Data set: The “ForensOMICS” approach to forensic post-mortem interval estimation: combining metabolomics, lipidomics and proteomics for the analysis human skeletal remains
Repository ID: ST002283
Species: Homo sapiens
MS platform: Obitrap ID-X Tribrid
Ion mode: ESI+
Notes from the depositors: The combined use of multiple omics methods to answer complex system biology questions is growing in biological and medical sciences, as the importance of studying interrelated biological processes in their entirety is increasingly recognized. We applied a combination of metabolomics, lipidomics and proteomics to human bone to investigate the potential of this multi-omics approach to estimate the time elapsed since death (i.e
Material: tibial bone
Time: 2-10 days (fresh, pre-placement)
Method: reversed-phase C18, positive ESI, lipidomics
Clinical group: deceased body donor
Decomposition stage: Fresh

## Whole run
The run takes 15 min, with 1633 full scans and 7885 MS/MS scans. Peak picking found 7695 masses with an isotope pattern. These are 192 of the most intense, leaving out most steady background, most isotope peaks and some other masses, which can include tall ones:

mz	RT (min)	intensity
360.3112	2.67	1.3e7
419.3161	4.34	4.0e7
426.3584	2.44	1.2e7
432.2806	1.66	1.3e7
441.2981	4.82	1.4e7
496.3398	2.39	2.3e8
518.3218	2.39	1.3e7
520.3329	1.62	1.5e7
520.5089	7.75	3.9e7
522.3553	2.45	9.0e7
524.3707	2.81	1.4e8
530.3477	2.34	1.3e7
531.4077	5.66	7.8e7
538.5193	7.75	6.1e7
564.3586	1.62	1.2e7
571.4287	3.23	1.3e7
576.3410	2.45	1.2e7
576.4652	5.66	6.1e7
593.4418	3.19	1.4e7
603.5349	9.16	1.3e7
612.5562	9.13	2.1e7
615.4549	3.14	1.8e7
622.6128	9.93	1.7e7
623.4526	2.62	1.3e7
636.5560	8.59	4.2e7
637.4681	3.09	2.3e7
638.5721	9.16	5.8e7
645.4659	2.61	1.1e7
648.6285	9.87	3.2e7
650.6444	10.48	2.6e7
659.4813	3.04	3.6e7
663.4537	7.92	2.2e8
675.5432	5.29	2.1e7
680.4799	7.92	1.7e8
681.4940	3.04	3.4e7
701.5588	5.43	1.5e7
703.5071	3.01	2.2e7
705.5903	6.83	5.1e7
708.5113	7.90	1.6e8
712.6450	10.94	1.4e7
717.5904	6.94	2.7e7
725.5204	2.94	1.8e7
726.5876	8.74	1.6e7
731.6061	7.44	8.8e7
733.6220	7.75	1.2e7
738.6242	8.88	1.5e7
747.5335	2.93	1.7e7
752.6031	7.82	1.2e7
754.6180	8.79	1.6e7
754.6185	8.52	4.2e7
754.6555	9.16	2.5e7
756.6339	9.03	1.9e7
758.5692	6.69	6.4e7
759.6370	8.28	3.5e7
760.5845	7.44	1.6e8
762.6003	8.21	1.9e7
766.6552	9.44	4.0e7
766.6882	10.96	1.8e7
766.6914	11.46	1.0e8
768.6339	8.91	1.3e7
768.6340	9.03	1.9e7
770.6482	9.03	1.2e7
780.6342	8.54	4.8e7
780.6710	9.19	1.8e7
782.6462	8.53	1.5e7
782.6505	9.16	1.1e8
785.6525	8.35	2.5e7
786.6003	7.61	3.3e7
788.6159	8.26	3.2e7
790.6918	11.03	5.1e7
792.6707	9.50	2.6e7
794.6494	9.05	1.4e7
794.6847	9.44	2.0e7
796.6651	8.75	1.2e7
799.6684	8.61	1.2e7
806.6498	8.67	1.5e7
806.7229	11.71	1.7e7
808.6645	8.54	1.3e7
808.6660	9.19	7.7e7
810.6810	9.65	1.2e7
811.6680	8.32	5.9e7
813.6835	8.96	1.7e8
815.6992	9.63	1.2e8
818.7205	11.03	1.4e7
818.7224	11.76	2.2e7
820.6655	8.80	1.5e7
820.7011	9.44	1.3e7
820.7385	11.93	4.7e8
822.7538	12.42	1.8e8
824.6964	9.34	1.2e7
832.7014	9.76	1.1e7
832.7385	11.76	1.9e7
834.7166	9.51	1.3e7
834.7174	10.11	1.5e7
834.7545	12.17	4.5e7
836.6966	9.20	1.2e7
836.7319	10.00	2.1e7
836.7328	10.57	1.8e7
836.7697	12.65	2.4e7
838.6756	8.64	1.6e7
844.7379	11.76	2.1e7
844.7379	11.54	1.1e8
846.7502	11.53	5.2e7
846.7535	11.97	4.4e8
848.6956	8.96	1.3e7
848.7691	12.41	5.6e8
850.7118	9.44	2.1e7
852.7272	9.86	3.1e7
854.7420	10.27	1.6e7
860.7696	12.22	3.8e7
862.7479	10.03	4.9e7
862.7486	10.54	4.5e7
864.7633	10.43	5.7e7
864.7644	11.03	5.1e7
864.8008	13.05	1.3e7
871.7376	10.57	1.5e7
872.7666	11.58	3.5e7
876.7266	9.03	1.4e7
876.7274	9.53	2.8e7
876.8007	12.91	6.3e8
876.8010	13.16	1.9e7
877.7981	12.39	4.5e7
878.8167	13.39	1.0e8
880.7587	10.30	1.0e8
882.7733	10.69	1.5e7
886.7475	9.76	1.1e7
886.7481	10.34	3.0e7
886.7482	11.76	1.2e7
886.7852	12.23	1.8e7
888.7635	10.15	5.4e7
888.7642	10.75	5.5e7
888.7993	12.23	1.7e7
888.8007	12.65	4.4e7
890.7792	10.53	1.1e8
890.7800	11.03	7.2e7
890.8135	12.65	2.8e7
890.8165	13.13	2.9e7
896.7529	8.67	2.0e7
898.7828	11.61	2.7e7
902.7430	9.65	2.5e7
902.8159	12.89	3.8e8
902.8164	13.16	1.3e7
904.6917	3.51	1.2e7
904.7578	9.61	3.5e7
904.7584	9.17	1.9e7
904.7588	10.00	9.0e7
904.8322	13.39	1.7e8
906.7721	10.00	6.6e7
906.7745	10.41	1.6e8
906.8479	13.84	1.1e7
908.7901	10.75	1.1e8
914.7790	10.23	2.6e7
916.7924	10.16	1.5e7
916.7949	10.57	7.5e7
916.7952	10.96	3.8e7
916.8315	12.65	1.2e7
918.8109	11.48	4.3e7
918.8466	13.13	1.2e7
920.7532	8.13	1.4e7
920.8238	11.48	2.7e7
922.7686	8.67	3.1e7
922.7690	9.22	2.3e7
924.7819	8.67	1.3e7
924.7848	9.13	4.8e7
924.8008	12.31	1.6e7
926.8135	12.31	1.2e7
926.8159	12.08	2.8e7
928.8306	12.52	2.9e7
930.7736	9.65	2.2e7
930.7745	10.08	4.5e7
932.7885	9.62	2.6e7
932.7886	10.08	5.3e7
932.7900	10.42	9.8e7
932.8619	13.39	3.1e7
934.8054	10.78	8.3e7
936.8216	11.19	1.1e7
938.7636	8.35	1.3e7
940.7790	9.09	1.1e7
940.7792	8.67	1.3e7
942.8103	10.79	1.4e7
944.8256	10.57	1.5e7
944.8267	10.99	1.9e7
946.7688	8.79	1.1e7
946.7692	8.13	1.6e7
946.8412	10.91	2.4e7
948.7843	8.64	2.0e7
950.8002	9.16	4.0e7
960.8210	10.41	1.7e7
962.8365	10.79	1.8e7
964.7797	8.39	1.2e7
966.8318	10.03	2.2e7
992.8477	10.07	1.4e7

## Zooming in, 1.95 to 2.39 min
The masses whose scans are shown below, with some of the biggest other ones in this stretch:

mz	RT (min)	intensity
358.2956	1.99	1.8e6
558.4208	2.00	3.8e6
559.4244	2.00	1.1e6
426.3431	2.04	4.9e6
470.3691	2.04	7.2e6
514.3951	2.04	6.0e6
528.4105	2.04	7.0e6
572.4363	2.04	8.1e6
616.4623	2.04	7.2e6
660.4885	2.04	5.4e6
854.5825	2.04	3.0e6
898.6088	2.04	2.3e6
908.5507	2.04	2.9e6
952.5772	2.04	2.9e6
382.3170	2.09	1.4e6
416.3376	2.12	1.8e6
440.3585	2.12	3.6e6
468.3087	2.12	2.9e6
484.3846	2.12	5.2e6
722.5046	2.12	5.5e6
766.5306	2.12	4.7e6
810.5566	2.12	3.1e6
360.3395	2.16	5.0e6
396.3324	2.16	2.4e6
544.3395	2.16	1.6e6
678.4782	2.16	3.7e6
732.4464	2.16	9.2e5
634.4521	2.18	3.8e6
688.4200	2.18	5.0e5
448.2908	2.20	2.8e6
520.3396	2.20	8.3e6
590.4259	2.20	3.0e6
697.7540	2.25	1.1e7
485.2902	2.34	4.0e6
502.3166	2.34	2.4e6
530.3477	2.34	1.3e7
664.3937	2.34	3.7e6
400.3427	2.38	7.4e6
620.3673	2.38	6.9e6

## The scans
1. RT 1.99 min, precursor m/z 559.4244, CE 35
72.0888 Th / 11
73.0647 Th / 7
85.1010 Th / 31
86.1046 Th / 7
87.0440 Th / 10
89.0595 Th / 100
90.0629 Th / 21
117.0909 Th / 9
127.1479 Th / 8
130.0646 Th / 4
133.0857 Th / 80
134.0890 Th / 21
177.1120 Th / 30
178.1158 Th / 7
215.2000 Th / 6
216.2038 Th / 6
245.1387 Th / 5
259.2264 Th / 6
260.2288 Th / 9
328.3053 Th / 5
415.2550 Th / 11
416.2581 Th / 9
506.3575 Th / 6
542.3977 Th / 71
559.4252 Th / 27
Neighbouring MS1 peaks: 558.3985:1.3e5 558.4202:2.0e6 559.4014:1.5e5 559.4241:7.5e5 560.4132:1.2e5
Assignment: C27H60NO10+; most likely C27H56O10 as [M+NH4]+. No structure assigned. The selected precursor is its M+1 isotope peak.

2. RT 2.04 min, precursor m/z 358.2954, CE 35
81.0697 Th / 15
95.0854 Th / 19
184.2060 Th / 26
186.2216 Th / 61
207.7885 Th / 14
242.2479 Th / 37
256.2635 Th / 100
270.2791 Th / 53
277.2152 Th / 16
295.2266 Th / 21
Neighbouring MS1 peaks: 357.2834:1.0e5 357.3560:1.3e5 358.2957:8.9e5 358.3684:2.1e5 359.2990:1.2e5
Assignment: Tentative composition C20H40NO4+.
Fragment ions: 295.2266: C18H31O3+; 277.2152: C18H29O2+; 270.2791: C17H36NO+ (loss of C3H4O3); 256.2635: C16H34NO+; 242.2479: C15H32NO+; 186.2216: C12H28N+; 184.2060: C12H26N+; 95.0854: C7H11+; 81.0697: C6H9+

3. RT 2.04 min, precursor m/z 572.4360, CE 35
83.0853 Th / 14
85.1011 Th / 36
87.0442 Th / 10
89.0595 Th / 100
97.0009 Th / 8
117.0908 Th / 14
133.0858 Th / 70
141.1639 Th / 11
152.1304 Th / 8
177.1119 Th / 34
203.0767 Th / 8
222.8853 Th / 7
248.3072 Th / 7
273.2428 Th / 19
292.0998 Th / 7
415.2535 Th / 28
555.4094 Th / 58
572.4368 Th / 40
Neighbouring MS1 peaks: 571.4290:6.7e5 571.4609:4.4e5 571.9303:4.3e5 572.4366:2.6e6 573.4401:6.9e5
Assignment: Tentatively CCCCCCCCCCOCCOCCOCCOCCOCCOCCOCCOCCOCCO or a related isomer (C28H58O10, [M+NH4]+). Class: Organooxygen compounds.
Fragment ions: 572.4368: precursor; 555.4094: C28H59O10+ (loss of NH3); 415.2535: C18H39O10+; 273.2428: C16H33O3+; 177.1119: C8H17O4+; 141.1639: C10H21+; 133.0858: C6H13O3+; 117.0908: C6H13O2+; 89.0595: C4H9O2+; 87.0442: C4H7O2+; 85.1011: C6H13+; 83.0853: C6H11+

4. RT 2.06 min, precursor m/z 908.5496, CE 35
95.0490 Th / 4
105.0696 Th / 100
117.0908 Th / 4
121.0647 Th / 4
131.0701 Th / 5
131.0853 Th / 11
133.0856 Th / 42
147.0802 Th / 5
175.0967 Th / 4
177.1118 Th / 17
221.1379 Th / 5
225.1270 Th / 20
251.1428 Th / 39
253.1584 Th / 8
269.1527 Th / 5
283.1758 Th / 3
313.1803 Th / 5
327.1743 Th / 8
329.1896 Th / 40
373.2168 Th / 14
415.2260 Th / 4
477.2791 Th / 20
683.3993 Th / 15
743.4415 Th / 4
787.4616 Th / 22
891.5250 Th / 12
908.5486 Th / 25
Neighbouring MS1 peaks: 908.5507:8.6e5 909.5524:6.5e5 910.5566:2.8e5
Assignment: Low-mass fragments fit 133.0856 C6H13O3+, 131.0853 C10H11+, 105.0696 C8H9+.

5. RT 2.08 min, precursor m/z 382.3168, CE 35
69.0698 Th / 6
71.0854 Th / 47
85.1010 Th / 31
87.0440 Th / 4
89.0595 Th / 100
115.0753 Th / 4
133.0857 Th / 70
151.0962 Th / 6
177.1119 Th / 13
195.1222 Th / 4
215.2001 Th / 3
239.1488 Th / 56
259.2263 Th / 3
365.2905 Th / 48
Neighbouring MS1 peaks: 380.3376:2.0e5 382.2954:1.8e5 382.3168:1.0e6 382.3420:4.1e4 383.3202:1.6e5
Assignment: Losses from the precursor: NH3 to 365.2905. Low-mass fragments fit 151.0962 C6H15O4+, 133.0857 C6H13O3+, 89.0595 C4H9O2+, 85.1010 C6H13+, 71.0854 C5H11+, 69.0698 C5H9+.

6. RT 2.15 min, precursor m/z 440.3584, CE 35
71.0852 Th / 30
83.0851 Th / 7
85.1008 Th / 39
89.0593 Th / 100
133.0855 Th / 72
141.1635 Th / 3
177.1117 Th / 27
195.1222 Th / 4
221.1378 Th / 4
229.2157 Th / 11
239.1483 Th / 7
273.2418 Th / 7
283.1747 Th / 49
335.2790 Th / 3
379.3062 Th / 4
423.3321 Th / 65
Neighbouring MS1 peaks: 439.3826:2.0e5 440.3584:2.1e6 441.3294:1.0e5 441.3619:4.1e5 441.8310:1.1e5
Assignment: C22H50NO7+; most likely C22H46O7 as [M+NH4]+. No structure assigned. Class: Organooxygen compounds.
Fragment ions: 423.3321: C22H47O7+ (loss of NH3); 283.1747: C12H27O7+; 239.1483: C10H23O6+; 229.2157: C14H29O2+; 221.1378: C10H21O5+; 195.1222: C8H19O5+; 177.1117: C8H17O4+; 133.0855: C6H13O3+; 89.0593: C4H9O2+; 85.1008: C6H13+; 83.0851: C6H11+; 71.0852: C5H11+
Ranked candidates for C22H46O7 [M+NH4]+: CCCCCCCCCCOCCOCCOCCOCCOCCOCCO (0.45); CC(C)CCCCCCCOCCOCCOCCOCCOCCOCCO (0.06); not listed (0.49)

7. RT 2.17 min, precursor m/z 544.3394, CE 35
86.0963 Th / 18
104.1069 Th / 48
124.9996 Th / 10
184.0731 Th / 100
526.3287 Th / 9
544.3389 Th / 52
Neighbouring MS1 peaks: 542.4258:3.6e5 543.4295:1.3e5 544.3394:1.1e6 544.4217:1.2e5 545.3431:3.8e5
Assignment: Lipid: LPC 20:4 (C28H50NO7P, [M+H]+).
Fragment ions: 544.3389: precursor; 526.3287: C28H49NO6P+ (loss of H2O); 184.0731: C5H15NO4P+; 124.9996: C2H6O4P+; 104.1069: C5H14NO+; 86.0963: C5H12N+

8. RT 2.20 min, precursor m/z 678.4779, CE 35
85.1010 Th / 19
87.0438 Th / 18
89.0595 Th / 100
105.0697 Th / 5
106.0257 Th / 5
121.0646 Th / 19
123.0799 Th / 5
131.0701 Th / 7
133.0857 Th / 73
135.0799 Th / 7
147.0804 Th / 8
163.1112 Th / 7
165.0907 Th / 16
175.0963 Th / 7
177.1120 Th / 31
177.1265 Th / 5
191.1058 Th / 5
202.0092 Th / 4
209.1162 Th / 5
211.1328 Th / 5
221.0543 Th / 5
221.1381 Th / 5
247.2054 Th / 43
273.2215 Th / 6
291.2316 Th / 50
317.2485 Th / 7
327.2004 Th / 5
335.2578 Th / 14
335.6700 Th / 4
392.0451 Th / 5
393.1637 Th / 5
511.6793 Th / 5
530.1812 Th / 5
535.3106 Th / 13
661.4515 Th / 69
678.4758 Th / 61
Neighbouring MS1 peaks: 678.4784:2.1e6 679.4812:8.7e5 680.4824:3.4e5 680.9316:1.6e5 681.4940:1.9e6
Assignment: Tentatively CCCCCCCCCc1ccc(OCCOCCOCCOCCOCCOCCOCCOCCOCCOCCO)cc1 or a related isomer (C35H64O11, [M+NH4]+).
Fragment ions: 678.4758: precursor; 661.4515: C35H65O11+ (loss of NH3); 535.3106: C26H47O11+; 335.2578: C21H35O3+; 327.2004: C14H31O8+; 291.2316: C19H31O2+; 273.2215: C19H29O+; 247.2054: C17H27O+; 221.1381: C10H21O5+; 211.1328: C12H19O3+; 209.1162: C12H17O3+; 191.1058: C12H15O2+; 177.1265: C12H17O+; 177.1120: C8H17O4+; 175.0963: C8H15O4+; 165.0907: C10H13O2+; 163.1112: C11H15O+; 147.0804: C10H11O+; 135.0799: C9H11O+; 133.0857: C6H13O3+; 131.0701: C6H11O3+; 123.0799: C8H11O+; 121.0646: C8H9O+; 105.0697: C8H9+; 89.0595: C4H9O2+; 87.0438: C4H7O2+; 85.1010: C6H13+
Ranked candidates for C35H64O11 [M+NH4]+: CCCCCCCCCc1ccc(OCCOCCOCCOCCOCCOCCOCCOCCOCCOCCO)cc1 (0.17); CCCCCCC(C)(C)c1ccc(OCCOCCOCCOCCOCCOCCOCCOCCOCCOCCO)cc1 (0.14); CC(C)CC(C)CC(C)c1ccc(OCCOCCOCCOCCOCCOCCOCCOCCOCCOCCO)cc1 (0.06); not listed (0.63)

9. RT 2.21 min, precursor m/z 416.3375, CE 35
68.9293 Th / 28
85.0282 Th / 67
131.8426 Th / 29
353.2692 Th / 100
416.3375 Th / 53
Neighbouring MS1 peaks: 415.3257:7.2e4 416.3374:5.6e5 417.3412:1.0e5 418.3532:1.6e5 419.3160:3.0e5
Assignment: Tentative composition C23H46NO5+. Class: Fatty Acyls. A better scan would help confirm this.
Fragment ions: 416.3375: precursor; 353.2692: C21H37O4+; 85.0282: C4H5O2+
Ranked candidates for C23H42O5 [M+NH4]+: diethyl 2,2,14,14-tetramethyl-8-oxopentadecanedioate, CCOC(=O)C(C)(C)CCCCCC(=O)CCCCCC(C)(C)C(=O)OCC (0.26); not listed (0.74)

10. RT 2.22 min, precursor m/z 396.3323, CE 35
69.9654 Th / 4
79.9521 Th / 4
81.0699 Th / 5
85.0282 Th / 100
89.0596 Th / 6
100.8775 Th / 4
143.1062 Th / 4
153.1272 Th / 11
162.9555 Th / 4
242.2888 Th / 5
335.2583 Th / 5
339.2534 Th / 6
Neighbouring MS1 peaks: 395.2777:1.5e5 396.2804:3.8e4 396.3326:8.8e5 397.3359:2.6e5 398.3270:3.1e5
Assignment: C20H46NO6+; most likely C20H42O6 as [M+NH4]+. No structure assigned. A better scan would help confirm this.
Fragment ions: 153.1272: C10H17O+; 89.0596: C4H9O2+; 85.0282: C4H5O2+; 81.0699: C6H9+
Ranked candidates for C20H42O6 [M+NH4]+: 2-[2-[2-[2-(2-decoxyethoxy)ethoxy]ethoxy]ethoxy]ethanol, CCCCCCCCCCOCCOCCOCCOCCOCCO (0.47); CCCCC(C)CCCCOCCOCCOCCOCCOCCO (0.06); CCCCCCC(C)CCOCCOCCOCCOCCOCCO (0.04); CC(C)CCCCCCCOCCOCCOCCOCCOCCO (0.03); CCCCCC(C)CCCOCCOCCOCCOCCOCCO (0.03); not listed (0.37)

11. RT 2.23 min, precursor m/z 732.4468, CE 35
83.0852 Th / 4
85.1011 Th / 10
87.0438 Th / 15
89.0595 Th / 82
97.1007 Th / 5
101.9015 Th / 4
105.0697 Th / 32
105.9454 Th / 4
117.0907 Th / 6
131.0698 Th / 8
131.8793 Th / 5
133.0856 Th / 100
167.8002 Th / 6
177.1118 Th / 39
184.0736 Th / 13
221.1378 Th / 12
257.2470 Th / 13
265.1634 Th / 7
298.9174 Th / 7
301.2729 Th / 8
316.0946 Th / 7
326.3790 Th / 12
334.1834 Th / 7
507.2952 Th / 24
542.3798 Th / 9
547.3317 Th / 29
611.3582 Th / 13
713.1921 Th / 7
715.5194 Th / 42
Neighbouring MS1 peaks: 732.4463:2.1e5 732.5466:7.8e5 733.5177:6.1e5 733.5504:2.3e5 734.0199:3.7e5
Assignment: Low-mass fragments fit 133.0856 C6H13O3+, 131.0698 C6H11O3+, 117.0907 C6H13O2+, 105.0697 C8H9+, 97.1007 C7H13+, 89.0595 C4H9O2+, 87.0438 C4H7O2+, 85.1011 C6H13+. The spectrum may be mixed.

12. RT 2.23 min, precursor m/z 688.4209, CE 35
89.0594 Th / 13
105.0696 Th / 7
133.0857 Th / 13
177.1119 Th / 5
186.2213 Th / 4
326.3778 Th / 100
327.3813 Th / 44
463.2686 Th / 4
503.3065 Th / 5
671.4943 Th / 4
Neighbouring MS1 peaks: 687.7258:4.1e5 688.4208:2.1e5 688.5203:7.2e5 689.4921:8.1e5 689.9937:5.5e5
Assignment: Low-mass fragments fit 133.0857 C6H13O3+, 105.0696 C8H9+, 89.0594 C4H9O2+. The spectrum may be mixed.

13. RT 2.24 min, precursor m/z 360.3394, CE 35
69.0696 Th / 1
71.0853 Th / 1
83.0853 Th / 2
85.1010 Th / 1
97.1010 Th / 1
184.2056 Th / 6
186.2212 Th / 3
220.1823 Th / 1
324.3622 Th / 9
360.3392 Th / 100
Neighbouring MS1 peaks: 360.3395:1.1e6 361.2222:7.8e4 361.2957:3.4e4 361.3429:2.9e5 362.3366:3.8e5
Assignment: Losses from the precursor: HCl to 324.3622. Low-mass fragments fit 97.1010 C7H13+, 85.1010 C6H13+, 83.0853 C6H11+, 71.0853 C5H11+, 69.0696 C5H9+. Ranked ion formulas (unconfirmed): C22H47ClN+ 0.23.

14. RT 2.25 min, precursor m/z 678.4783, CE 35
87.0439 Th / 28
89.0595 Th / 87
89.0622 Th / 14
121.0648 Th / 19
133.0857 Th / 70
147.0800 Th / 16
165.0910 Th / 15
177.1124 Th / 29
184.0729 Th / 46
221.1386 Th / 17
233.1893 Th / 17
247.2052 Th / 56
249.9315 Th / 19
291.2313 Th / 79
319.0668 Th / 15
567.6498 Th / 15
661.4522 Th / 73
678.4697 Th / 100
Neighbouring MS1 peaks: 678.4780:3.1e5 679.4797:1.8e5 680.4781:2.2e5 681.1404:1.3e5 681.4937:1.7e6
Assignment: Losses from the precursor: NH3 to 661.4522. Ranked ion formulas (unconfirmed): C35H68NO11+ 0.90. If right, neutral C35H64O11, [M+NH4]+. If C35H68NO11+: fragments: 661.4522 C35H65O11+, 291.2313 C19H31O2+, 247.2052 C17H27O+, 233.1893 C16H25O+, 221.1386 C10H21O5+, 177.1124 C8H17O4+, 165.0910 C10H13O2+, 147.0800 C10H11O+, 133.0857 C6H13O3+, 121.0648 C8H9O+, 89.0595 C4H9O2+, 87.0439 C4H7O2+.

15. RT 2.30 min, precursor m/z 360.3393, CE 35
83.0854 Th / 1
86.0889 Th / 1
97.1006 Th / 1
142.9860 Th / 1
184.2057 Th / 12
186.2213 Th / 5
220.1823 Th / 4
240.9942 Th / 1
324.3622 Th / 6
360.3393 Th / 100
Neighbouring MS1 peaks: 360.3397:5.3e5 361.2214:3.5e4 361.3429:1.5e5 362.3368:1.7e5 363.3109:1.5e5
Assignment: Losses from the precursor: HCl to 324.3622. Low-mass fragments fit 97.1006 C7H13+, 83.0854 C6H11+. Ranked ion formulas (unconfirmed): C22H47ClN+ 0.22.

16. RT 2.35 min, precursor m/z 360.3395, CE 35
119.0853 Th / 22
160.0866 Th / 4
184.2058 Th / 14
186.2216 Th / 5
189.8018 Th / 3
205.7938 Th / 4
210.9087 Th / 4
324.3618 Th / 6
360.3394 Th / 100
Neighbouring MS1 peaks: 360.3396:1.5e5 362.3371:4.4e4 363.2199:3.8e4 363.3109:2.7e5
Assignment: Losses from the precursor: HCl to 324.3618. Low-mass fragments fit 160.0866 C9H10N3+, 119.0853 C9H11+.

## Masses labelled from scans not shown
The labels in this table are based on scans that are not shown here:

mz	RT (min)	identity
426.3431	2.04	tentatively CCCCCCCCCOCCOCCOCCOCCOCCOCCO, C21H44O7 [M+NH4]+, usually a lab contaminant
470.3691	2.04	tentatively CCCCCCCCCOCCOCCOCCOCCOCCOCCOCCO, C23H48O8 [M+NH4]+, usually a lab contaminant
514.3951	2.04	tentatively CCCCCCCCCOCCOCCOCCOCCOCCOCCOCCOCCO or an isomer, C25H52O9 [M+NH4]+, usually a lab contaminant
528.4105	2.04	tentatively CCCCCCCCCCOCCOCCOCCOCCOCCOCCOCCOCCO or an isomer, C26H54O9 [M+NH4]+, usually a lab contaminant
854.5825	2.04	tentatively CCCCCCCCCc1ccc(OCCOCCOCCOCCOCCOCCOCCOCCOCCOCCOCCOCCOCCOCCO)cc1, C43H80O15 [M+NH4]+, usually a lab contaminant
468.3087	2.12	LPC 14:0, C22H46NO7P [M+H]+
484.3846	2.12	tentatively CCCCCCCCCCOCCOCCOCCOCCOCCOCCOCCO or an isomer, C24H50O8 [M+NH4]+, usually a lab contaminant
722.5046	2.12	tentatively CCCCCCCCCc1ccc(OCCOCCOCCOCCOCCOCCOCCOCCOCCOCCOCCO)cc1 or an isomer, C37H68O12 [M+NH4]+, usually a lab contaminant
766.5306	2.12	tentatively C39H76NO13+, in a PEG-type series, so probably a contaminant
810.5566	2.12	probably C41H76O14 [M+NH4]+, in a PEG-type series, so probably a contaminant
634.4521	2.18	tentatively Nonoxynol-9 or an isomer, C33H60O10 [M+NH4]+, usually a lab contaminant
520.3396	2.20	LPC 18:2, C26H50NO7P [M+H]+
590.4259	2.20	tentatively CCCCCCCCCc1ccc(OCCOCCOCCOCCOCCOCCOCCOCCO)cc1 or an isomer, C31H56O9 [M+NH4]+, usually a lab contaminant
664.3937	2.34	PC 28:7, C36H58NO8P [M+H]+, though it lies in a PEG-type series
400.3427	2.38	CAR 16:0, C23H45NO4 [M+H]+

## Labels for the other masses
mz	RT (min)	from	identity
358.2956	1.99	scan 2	tentatively C20H40NO4+
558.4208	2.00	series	likely a PEG-type polymer or detergent, one of a series with steps of C2H4O
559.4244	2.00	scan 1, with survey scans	probably an isotope peak of 558.4208
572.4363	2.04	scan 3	tentatively CCCCCCCCCCOCCOCCOCCOCCOCCOCCOCCOCCOCCO or an isomer, C28H58O10 [M+NH4]+, usually a lab contaminant
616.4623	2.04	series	likely a PEG-type polymer or detergent, one of a series with steps of C2H4O
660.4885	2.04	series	likely a PEG-type polymer or detergent, one of a series with steps of C2H4O
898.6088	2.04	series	likely a PEG-type polymer or detergent, one of a series with steps of C2H4O
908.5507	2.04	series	likely a PEG-type polymer or detergent, one of a series with steps of C2H4O
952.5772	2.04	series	likely a PEG-type polymer or detergent, one of a series with steps of C2H4O
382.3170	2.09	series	likely a PEG-type polymer or detergent, one of a series with steps of C2H4O
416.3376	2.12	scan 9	tentatively C23H46NO5+
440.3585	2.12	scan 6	probably C22H46O7 [M+NH4]+, in a PEG-type series, so probably a contaminant
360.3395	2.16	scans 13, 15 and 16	unlabelled
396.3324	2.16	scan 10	probably C20H42O6 [M+NH4]+, in a PEG-type series, so probably a contaminant
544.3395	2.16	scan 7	LPC 20:4, C28H50NO7P [M+H]+
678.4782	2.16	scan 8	tentatively CCCCCCCCCc1ccc(OCCOCCOCCOCCOCCOCCOCCOCCOCCOCCO)cc1 or an isomer, C35H64O11 [M+NH4]+, usually a lab contaminant
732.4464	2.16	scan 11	unlabelled
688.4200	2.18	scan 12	unlabelled
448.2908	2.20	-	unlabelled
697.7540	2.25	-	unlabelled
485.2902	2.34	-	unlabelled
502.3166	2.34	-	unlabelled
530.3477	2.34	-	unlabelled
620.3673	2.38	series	likely a PEG-type polymer or detergent, one of a series with steps of C2H4O